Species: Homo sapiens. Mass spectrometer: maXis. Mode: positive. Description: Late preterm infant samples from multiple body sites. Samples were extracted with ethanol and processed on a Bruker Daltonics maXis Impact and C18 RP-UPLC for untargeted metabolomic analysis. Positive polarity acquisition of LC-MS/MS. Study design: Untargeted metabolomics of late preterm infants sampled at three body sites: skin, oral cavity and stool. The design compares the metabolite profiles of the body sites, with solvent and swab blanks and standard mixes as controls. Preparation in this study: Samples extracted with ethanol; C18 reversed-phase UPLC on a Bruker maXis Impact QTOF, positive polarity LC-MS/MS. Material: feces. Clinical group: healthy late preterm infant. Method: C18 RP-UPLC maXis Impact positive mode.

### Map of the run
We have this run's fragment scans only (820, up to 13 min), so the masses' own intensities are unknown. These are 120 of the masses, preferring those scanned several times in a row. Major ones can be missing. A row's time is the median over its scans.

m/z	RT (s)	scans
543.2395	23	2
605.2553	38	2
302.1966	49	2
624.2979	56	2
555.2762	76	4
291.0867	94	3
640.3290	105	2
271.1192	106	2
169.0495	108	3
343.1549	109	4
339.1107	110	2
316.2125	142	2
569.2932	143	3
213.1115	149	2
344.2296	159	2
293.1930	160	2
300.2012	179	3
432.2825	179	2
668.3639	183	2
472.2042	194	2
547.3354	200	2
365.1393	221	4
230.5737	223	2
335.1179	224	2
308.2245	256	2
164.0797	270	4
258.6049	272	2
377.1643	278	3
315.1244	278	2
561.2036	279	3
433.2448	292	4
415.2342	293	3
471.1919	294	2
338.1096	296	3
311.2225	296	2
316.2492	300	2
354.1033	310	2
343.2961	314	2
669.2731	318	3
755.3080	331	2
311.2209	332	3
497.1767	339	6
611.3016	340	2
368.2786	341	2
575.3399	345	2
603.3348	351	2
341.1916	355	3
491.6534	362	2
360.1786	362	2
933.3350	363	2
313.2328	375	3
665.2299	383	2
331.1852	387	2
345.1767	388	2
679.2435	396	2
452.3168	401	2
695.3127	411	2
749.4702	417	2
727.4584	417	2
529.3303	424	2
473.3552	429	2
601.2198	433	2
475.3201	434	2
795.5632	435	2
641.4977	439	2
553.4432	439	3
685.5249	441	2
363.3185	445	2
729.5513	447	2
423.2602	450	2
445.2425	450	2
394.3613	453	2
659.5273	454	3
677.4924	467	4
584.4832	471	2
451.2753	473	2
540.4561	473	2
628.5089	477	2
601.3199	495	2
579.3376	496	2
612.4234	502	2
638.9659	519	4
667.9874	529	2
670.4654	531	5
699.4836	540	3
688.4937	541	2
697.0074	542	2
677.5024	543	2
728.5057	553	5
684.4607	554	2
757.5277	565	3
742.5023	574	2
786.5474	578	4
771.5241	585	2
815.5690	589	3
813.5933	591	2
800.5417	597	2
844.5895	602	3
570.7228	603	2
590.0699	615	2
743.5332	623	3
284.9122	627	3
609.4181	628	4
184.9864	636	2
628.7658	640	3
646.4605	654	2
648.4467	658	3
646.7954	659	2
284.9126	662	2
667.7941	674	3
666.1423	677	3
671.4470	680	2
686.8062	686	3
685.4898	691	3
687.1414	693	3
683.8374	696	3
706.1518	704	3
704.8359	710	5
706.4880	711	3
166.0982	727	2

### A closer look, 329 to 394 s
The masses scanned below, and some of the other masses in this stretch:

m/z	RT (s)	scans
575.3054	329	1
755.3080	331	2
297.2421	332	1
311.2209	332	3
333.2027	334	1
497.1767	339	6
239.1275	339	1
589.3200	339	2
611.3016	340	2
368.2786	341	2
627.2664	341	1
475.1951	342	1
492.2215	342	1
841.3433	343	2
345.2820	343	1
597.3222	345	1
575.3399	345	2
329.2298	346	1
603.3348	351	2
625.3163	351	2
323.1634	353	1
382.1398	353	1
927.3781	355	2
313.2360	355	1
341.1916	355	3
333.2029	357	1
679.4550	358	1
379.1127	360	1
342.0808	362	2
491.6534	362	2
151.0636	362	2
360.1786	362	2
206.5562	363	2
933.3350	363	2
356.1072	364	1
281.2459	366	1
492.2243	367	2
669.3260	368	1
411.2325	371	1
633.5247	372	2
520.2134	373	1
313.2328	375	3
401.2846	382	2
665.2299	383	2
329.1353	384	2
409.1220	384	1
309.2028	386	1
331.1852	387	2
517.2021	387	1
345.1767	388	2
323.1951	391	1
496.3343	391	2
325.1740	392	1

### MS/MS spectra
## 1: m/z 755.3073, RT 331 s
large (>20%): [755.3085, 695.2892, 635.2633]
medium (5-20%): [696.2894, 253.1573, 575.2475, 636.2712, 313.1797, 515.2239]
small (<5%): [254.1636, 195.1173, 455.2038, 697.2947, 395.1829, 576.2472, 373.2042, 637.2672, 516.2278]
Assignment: Best ion formula, uncertain: C34H52NaO17+. (p = 0.67).
Peak assignments:
- 195.1173 = C15H15+
- 455.2038 = C24H32NaO7+
- 515.2239 = C26H36NaO9+
- 575.2475 = C28H40NaO11+
- 755.3085 = C34H52NaO17+ precursor

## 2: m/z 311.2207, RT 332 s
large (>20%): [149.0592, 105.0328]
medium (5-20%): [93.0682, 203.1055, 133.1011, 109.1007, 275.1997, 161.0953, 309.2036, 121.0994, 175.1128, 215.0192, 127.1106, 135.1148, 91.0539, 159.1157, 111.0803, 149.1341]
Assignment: Best ion formula, uncertain: C18H31O4+. (p = 0.82).
Peak assignments:
- 91.0539 = C7H7+
- 93.0682 = C7H9+
- 105.0328 = C7H5O+
- 109.1007 = C8H13+
- 111.0803 = C7H11O+
- 121.0994 = C9H13+
- 127.1106 = C8H15O+
- 133.1011 = C10H13+
- 135.1148 = C10H15+
- 149.0592 = C9H9O2+
- 149.1341 = C11H17+
- 159.1157 = C12H15+
- 161.0953 = C11H13O+
- 275.1997 = C18H27O2+ loss of 2 H2O

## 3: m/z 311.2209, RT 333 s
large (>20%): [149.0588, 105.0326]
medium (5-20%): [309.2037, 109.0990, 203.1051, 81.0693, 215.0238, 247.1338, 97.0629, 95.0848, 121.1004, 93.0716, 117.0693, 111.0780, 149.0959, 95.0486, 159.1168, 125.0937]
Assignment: C18H31O4+; most likely C18H30O4 as [M+H]+. No structure assigned. (p = 0.70).
Peak assignments:
- 81.0693 = C6H9+
- 93.0716 = C7H9+
- 95.0486 = C6H7O+
- 95.0848 = C7H11+
- 97.0629 = C6H9O+
- 105.0326 = C7H5O+
- 117.0693 = C9H9+
- 121.1004 = C9H13+
- 149.0588 = C9H9O2+
- 149.0959 = C10H13O+
- 159.1168 = C12H15+

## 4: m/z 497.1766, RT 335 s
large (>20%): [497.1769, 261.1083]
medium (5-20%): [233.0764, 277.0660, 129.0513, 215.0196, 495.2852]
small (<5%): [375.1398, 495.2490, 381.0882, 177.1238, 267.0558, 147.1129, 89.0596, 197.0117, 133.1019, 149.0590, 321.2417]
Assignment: C25H30NaO9+; most likely C25H30O9 as [M+Na]+. No structure assigned. (p = 0.86). Likely class: Benzene and substituted derivatives. A better scan would help confirm this.
Peak assignments:
- 89.0596 = C4H9O2+
- 129.0513 = C4H10NaO3+
- 133.1019 = C10H13+
- 177.1238 = C10H18NaO+
- 215.0196 = C8H7O7+
- 233.0764 = C11H14NaO4+
- 261.1083 = C13H18NaO4+
- 277.0660 = C12H14NaO6+
- 497.1769 = C25H30NaO9+ precursor

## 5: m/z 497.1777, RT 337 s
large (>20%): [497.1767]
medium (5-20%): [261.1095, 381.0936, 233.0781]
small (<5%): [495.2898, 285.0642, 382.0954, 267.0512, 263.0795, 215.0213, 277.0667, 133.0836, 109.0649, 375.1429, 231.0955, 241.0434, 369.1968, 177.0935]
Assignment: C25H30NaO9+; most likely C25H30O9 as [M+Na]+. No structure assigned. (p = 0.86). Likely class: Benzene and substituted derivatives. A better scan would help confirm this.
Peak assignments:
- 109.0649 = C7H9O+
- 267.0512 = C12H11O7+
- 277.0667 = C12H14NaO6+
- 381.0936 = C19H18NaO7+
- 497.1767 = C25H30NaO9+ precursor

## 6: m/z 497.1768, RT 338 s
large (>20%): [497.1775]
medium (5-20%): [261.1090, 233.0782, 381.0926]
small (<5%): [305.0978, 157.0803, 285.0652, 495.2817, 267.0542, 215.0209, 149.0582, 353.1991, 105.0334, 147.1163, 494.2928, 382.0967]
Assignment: C25H30NaO9+; most likely C25H30O9 as [M+Na]+. No structure assigned. (p = 0.86). Likely class: Benzene and substituted derivatives. A better scan would help confirm this.
Peak assignments:
- 105.0334 = C7H5O+
- 147.1163 = C11H15+
- 215.0209 = C8H7O7+
- 305.0978 = C14H18NaO6+
- 381.0926 = C19H18NaO7+
- 497.1775 = C25H30NaO9+ precursor

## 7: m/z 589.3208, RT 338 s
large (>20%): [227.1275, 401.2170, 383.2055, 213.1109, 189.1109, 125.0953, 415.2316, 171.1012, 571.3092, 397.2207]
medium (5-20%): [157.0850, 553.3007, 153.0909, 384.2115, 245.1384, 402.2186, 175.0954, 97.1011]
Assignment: Best ion formula, uncertain: C29H49O12+.
Peak assignments:
- 97.1011 = C7H13+
- 125.0953 = C8H13O+
- 153.0909 = C9H13O2+
- 157.0850 = C8H13O3+
- 171.1012 = C9H15O3+
- 175.0954 = C8H15O4+
- 189.1109 = C9H17O4+
- 213.1109 = C11H17O4+
- 227.1275 = C12H19O4+
- 245.1384 = C12H21O5+
- 383.2055 = C20H31O7+
- 397.2207 = C21H33O7+
- 401.2170 = C20H33O8+
- 415.2316 = C21H35O8+
- 553.3007 = C29H45O10+ loss of 2 H2O
- 571.3092 = C29H47O11+ loss of H2O

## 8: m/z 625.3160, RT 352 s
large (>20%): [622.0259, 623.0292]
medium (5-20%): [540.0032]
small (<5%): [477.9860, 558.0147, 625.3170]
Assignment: Best ion formula, uncertain: C30H50NaO12+. A better scan would help confirm this. Some main peaks are unassigned, so the spectrum may be mixed.

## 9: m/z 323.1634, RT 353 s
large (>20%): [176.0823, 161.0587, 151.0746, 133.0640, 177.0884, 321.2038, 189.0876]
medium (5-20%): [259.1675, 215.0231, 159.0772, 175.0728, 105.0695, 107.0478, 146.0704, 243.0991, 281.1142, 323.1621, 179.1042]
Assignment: The ion is C21H23O3+. A better scan would help confirm this. (p = 0.90).
Peak assignments:
- 105.0695 = C8H9+
- 107.0478 = C7H7O+
- 133.0640 = C9H9O+
- 151.0746 = C9H11O2+
- 161.0587 = C10H9O2+
- 243.0991 = C15H15O3+ loss of C6H8
- 281.1142 = C18H17O3+ loss of C3H6
- 323.1621 = C21H23O3+ precursor

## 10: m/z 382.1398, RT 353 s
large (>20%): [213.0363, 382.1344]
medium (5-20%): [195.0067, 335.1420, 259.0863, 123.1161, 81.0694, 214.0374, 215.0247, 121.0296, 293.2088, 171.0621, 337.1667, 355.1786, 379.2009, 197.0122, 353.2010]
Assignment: Formula candidates: C20H20N3O5+, score 0.37. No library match.

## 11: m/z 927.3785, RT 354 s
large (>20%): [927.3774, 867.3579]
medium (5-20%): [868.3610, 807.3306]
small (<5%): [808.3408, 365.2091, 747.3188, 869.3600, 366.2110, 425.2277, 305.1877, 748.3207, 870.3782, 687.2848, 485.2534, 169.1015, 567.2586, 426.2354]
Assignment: Precursor loses C2H4O2 to 867.3579, C6H12O6 to 747.3188. No confident formula. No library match.

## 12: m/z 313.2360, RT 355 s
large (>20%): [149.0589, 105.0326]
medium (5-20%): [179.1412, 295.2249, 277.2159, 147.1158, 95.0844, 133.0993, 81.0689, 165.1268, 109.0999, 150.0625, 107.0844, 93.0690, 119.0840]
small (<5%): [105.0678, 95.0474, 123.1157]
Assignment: The ion is C18H33O4+. A better scan would help confirm this. (p = 0.96).
Peak assignments:
- 81.0689 = C6H9+
- 93.0690 = C7H9+
- 95.0474 = C6H7O+
- 95.0844 = C7H11+
- 105.0326 = C7H5O+
- 107.0844 = C8H11+
- 109.0999 = C8H13+
- 119.0840 = C9H11+
- 123.1157 = C9H15+
- 133.0993 = C10H13+
- 147.1158 = C11H15+
- 149.0589 = C9H9O2+
- 165.1268 = C11H17O+
- 179.1412 = C12H19O+
- 277.2159 = C18H29O2+ loss of 2 H2O
- 295.2249 = C18H31O3+ loss of H2O

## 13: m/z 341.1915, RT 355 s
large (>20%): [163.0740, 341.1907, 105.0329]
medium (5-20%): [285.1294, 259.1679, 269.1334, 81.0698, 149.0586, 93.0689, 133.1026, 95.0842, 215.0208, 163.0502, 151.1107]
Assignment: Precursor loses C4H8 to 285.1294. Formula candidates: C13H29N2O8+, score 0.22. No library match.

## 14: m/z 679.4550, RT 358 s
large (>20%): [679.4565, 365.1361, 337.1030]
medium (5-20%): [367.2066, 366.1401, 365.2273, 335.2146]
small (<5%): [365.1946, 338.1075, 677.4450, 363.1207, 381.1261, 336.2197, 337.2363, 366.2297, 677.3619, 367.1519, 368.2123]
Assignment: Formula candidates: C35H68O10P+, score 0.15. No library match.

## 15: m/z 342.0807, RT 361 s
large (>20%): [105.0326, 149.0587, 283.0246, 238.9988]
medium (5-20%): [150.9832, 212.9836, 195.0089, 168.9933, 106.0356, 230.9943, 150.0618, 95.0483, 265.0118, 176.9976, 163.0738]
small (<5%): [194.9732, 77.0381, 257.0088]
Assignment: Probably not a sample metabolite as such: calcium adduct ion, CaC17H19N2OCl+. (p = 0.55)

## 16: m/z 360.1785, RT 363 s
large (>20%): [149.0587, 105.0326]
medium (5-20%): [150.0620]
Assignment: Best ion formula, uncertain: C20H26NO5+. (p = 0.53).
Peak assignments:
- 105.0326 = C7H5O+
- 149.0587 = C9H9O2+

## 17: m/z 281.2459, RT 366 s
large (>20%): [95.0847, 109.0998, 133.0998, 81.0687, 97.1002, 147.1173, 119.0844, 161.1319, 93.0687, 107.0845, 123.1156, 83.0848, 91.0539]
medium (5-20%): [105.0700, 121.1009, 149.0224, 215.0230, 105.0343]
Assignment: The ion is C18H33O2+. A better scan would help confirm this. (p = 0.93).
Peak assignments:
- 81.0687 = C6H9+
- 83.0848 = C6H11+
- 91.0539 = C7H7+
- 93.0687 = C7H9+
- 95.0847 = C7H11+
- 97.1002 = C7H13+
- 105.0700 = C8H9+
- 107.0845 = C8H11+
- 109.0998 = C8H13+
- 119.0844 = C9H11+
- 121.1009 = C9H13+
- 123.1156 = C9H15+
- 133.0998 = C10H13+
- 147.1173 = C11H15+

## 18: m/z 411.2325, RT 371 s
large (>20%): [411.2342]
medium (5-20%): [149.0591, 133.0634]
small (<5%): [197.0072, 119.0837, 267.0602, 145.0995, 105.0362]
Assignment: Best ion formula, uncertain: C20H36NaO7+.
Peak assignments:
- 149.0591 = C9H9O2+
- 411.2342 = C20H36NaO7+ precursor

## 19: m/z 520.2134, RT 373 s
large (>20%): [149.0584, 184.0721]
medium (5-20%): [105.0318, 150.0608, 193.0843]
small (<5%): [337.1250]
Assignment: C26H34NO10+; most likely C26H30O10 as [M+NH4]+. No structure assigned. (p = 0.86). Likely class: Benzene and substituted derivatives. A better scan would help confirm this.
Peak assignments:
- 105.0318 = C7H5O+
- 149.0584 = C9H9O2+
- 193.0843 = C11H13O3+
Ranked candidates for C26H30O10 [M+NH4]+:
- O=C(CCC(=O)OCCOCCOC(=O)c1ccccc1)OCCOCCOC(=O)c1ccccc1 (in silico), p=19%
- something else, p=81%

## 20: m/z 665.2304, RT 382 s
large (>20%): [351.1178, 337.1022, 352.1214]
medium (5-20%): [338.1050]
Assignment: Formula candidates: C28H41O18+, score 0.42. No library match.

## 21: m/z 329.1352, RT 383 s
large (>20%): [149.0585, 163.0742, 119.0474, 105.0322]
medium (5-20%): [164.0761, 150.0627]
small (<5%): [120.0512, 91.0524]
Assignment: C19H21O5+; most likely C19H20O5 as [M+H]+. No structure assigned. A better scan would help confirm this. (p = 0.83).
Peak assignments:
- 105.0322 = C7H5O+
- 119.0474 = C8H7O+
- 149.0585 = C9H9O2+
- 163.0742 = C10H11O2+
Ranked candidates for C19H20O5 [M+H]+:
- 2-(2-benzoyloxyethoxy)ethyl 4-methylbenzoate, Cc1ccc(C(=O)OCCOCCOC(=O)c2ccccc2)cc1, p=48%
- something else, p=52%

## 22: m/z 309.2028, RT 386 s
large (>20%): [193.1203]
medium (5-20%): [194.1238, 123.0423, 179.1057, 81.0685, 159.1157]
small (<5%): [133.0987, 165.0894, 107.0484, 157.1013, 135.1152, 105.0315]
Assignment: Best ion formula, uncertain: C18H29O4+. A better scan would help confirm this. (p = 0.81).
Peak assignments:
- 81.0685 = C6H9+
- 123.0423 = C7H7O2+
- 159.1157 = C12H15+
- 165.0894 = C10H13O2+
- 179.1057 = C11H15O2+
- 193.1203 = C12H17O2+

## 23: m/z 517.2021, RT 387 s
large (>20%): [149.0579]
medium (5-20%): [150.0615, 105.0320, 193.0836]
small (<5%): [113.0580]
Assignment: Best ion formula, uncertain: C27H33O10+. This ion alone may not settle the call. (p = 0.65).
Peak assignments:
- 105.0320 = C7H5O+
- 113.0580 = C6H9O2+
- 149.0579 = C9H9O2+
- 193.0836 = C11H13O3+

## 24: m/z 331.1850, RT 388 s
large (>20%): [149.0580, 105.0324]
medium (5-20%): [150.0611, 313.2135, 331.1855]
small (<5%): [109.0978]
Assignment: Tentatively 2-(2-heptoxyethoxy)ethyl benzoate, CCCCCCCOCCOCCOC(=O)c1ccccc1 (C18H28O4, [M+Na]+). (p = 0.57).
Ranked candidates for C18H28O4 [M+Na]+:
- 2-(2-heptoxyethoxy)ethyl benzoate, CCCCCCCOCCOCCOC(=O)c1ccccc1, p=57%
- something else, p=43%

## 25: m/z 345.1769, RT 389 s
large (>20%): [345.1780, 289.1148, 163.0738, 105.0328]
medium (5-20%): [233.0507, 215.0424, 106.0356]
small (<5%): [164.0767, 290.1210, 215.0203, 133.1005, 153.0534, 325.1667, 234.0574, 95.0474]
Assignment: Best ion formula, uncertain: C15H31NaO5P+. (p = 0.74). Likely class: Organic phosphonic acids and derivatives. A better scan would help confirm this.
Peak assignments:
- 215.0424 = C7H13NaO4P+
- 289.1148 = C11H23NaO5P+ loss of C4H8
- 345.1780 = C15H31NaO5P+ precursor
Ranked candidates for C15H31O5P [M+Na]+:
- butyl 3-dibutoxyphosphorylpropanoate, CCCCOC(=O)CCP(=O)(OCCCC)OCCCC, p=29%
- butyl 2-dibutoxyphosphorylpropanoate, CCCCOC(=O)C(C)P(=O)(OCCCC)OCCCC, p=4%
- something else, p=67%

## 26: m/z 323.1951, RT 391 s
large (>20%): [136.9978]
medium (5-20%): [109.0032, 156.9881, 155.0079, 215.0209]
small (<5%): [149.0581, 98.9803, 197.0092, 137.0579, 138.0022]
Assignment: Best ion formula, uncertain: C15H32O5P+. A better scan would help confirm this. (p = 0.68).
Peak assignments:
- 109.0032 = C2H6O3P+
- 136.9978 = C3H6O4P+
Ranked candidates for C15H31O5P [M+H]+:
- butyl 3-dibutoxyphosphorylpropanoate, CCCCOC(=O)CCP(=O)(OCCCC)OCCCC, p=22%
- butyl 2-dibutoxyphosphorylpropanoate, CCCCOC(=O)C(C)P(=O)(OCCCC)OCCCC, p=4%
- something else, p=74%

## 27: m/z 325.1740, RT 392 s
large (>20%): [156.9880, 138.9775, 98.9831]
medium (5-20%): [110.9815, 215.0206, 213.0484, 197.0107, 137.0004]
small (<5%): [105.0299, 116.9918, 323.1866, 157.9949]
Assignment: C14H30O6P+; most likely C14H29O6P as [M+H]+. No structure assigned. A better scan would help confirm this. (p = 0.79).
Peak assignments:
- 98.9831 = H4O4P+
- 137.0004 = C3H6O4P+
- 138.9775 = C2H4O5P+
- 156.9880 = C2H6O6P+

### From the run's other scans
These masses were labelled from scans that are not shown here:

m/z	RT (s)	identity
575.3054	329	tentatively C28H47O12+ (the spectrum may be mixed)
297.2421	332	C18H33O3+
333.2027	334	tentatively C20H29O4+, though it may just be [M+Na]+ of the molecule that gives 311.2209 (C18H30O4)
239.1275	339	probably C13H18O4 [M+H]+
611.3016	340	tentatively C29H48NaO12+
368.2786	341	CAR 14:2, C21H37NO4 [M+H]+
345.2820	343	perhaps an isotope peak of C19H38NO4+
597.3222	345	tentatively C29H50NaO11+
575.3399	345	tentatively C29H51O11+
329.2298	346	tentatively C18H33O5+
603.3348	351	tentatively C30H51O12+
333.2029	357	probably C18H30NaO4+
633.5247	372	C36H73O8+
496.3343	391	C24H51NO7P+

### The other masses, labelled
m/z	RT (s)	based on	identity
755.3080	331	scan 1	tentatively C34H52NaO17+
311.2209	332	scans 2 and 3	probably C18H30O4 [M+H]+
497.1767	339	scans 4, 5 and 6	probably C25H30O9 [M+Na]+
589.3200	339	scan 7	tentatively C29H49O12+
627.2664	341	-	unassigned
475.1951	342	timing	probably [M+H]+ of the molecule that gives 497.1767 (C25H30O9)
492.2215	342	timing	probably [M+NH4]+ of the molecule that gives 497.1767 (C25H30O9)
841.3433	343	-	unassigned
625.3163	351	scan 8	tentatively C30H50NaO12+ (the spectrum may be mixed)
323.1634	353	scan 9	probably C21H23O3+
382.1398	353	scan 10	unassigned
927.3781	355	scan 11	unassigned
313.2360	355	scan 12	probably C18H33O4+
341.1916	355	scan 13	unassigned
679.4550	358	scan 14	unassigned
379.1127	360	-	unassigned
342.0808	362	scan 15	probably a calcium adduct ion
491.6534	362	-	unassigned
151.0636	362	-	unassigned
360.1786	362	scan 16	tentatively C20H26NO5+
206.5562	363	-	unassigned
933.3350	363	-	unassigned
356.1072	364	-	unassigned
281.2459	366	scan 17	probably C18H33O2+
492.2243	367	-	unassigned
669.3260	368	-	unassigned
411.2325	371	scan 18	tentatively C20H36NaO7+
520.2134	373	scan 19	probably C26H30O10 [M+NH4]+
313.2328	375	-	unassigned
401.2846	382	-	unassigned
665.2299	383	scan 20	unassigned
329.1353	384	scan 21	probably C19H20O5 [M+H]+
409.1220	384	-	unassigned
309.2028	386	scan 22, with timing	probably [M+H]+ of the molecule that gives 331.1852 (tentatively 2-(2-heptoxyethoxy)ethyl benzoate), usually a lab contaminant
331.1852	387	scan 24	tentatively 2-(2-heptoxyethoxy)ethyl benzoate, C18H28O4 [M+Na]+, usually a lab contaminant
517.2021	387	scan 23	tentatively C27H33O10+
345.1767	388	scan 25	tentatively C15H31NaO5P+
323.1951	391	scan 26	tentatively C15H32O5P+
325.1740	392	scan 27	probably C14H29O6P [M+H]+

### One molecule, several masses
- At 339 s, 3 masses probably come from one molecule, C25H30O9: 497.1767 [M+Na]+, 475.1951 [M+H]+ and 492.2215 [M+NH4]+.
- At 387 s, 2 masses probably come from one molecule, tentatively 2-(2-heptoxyethoxy)ethyl benzoate (C18H28O4), usually a lab contaminant: 331.1852 [M+Na]+ and 309.2028 [M+H]+.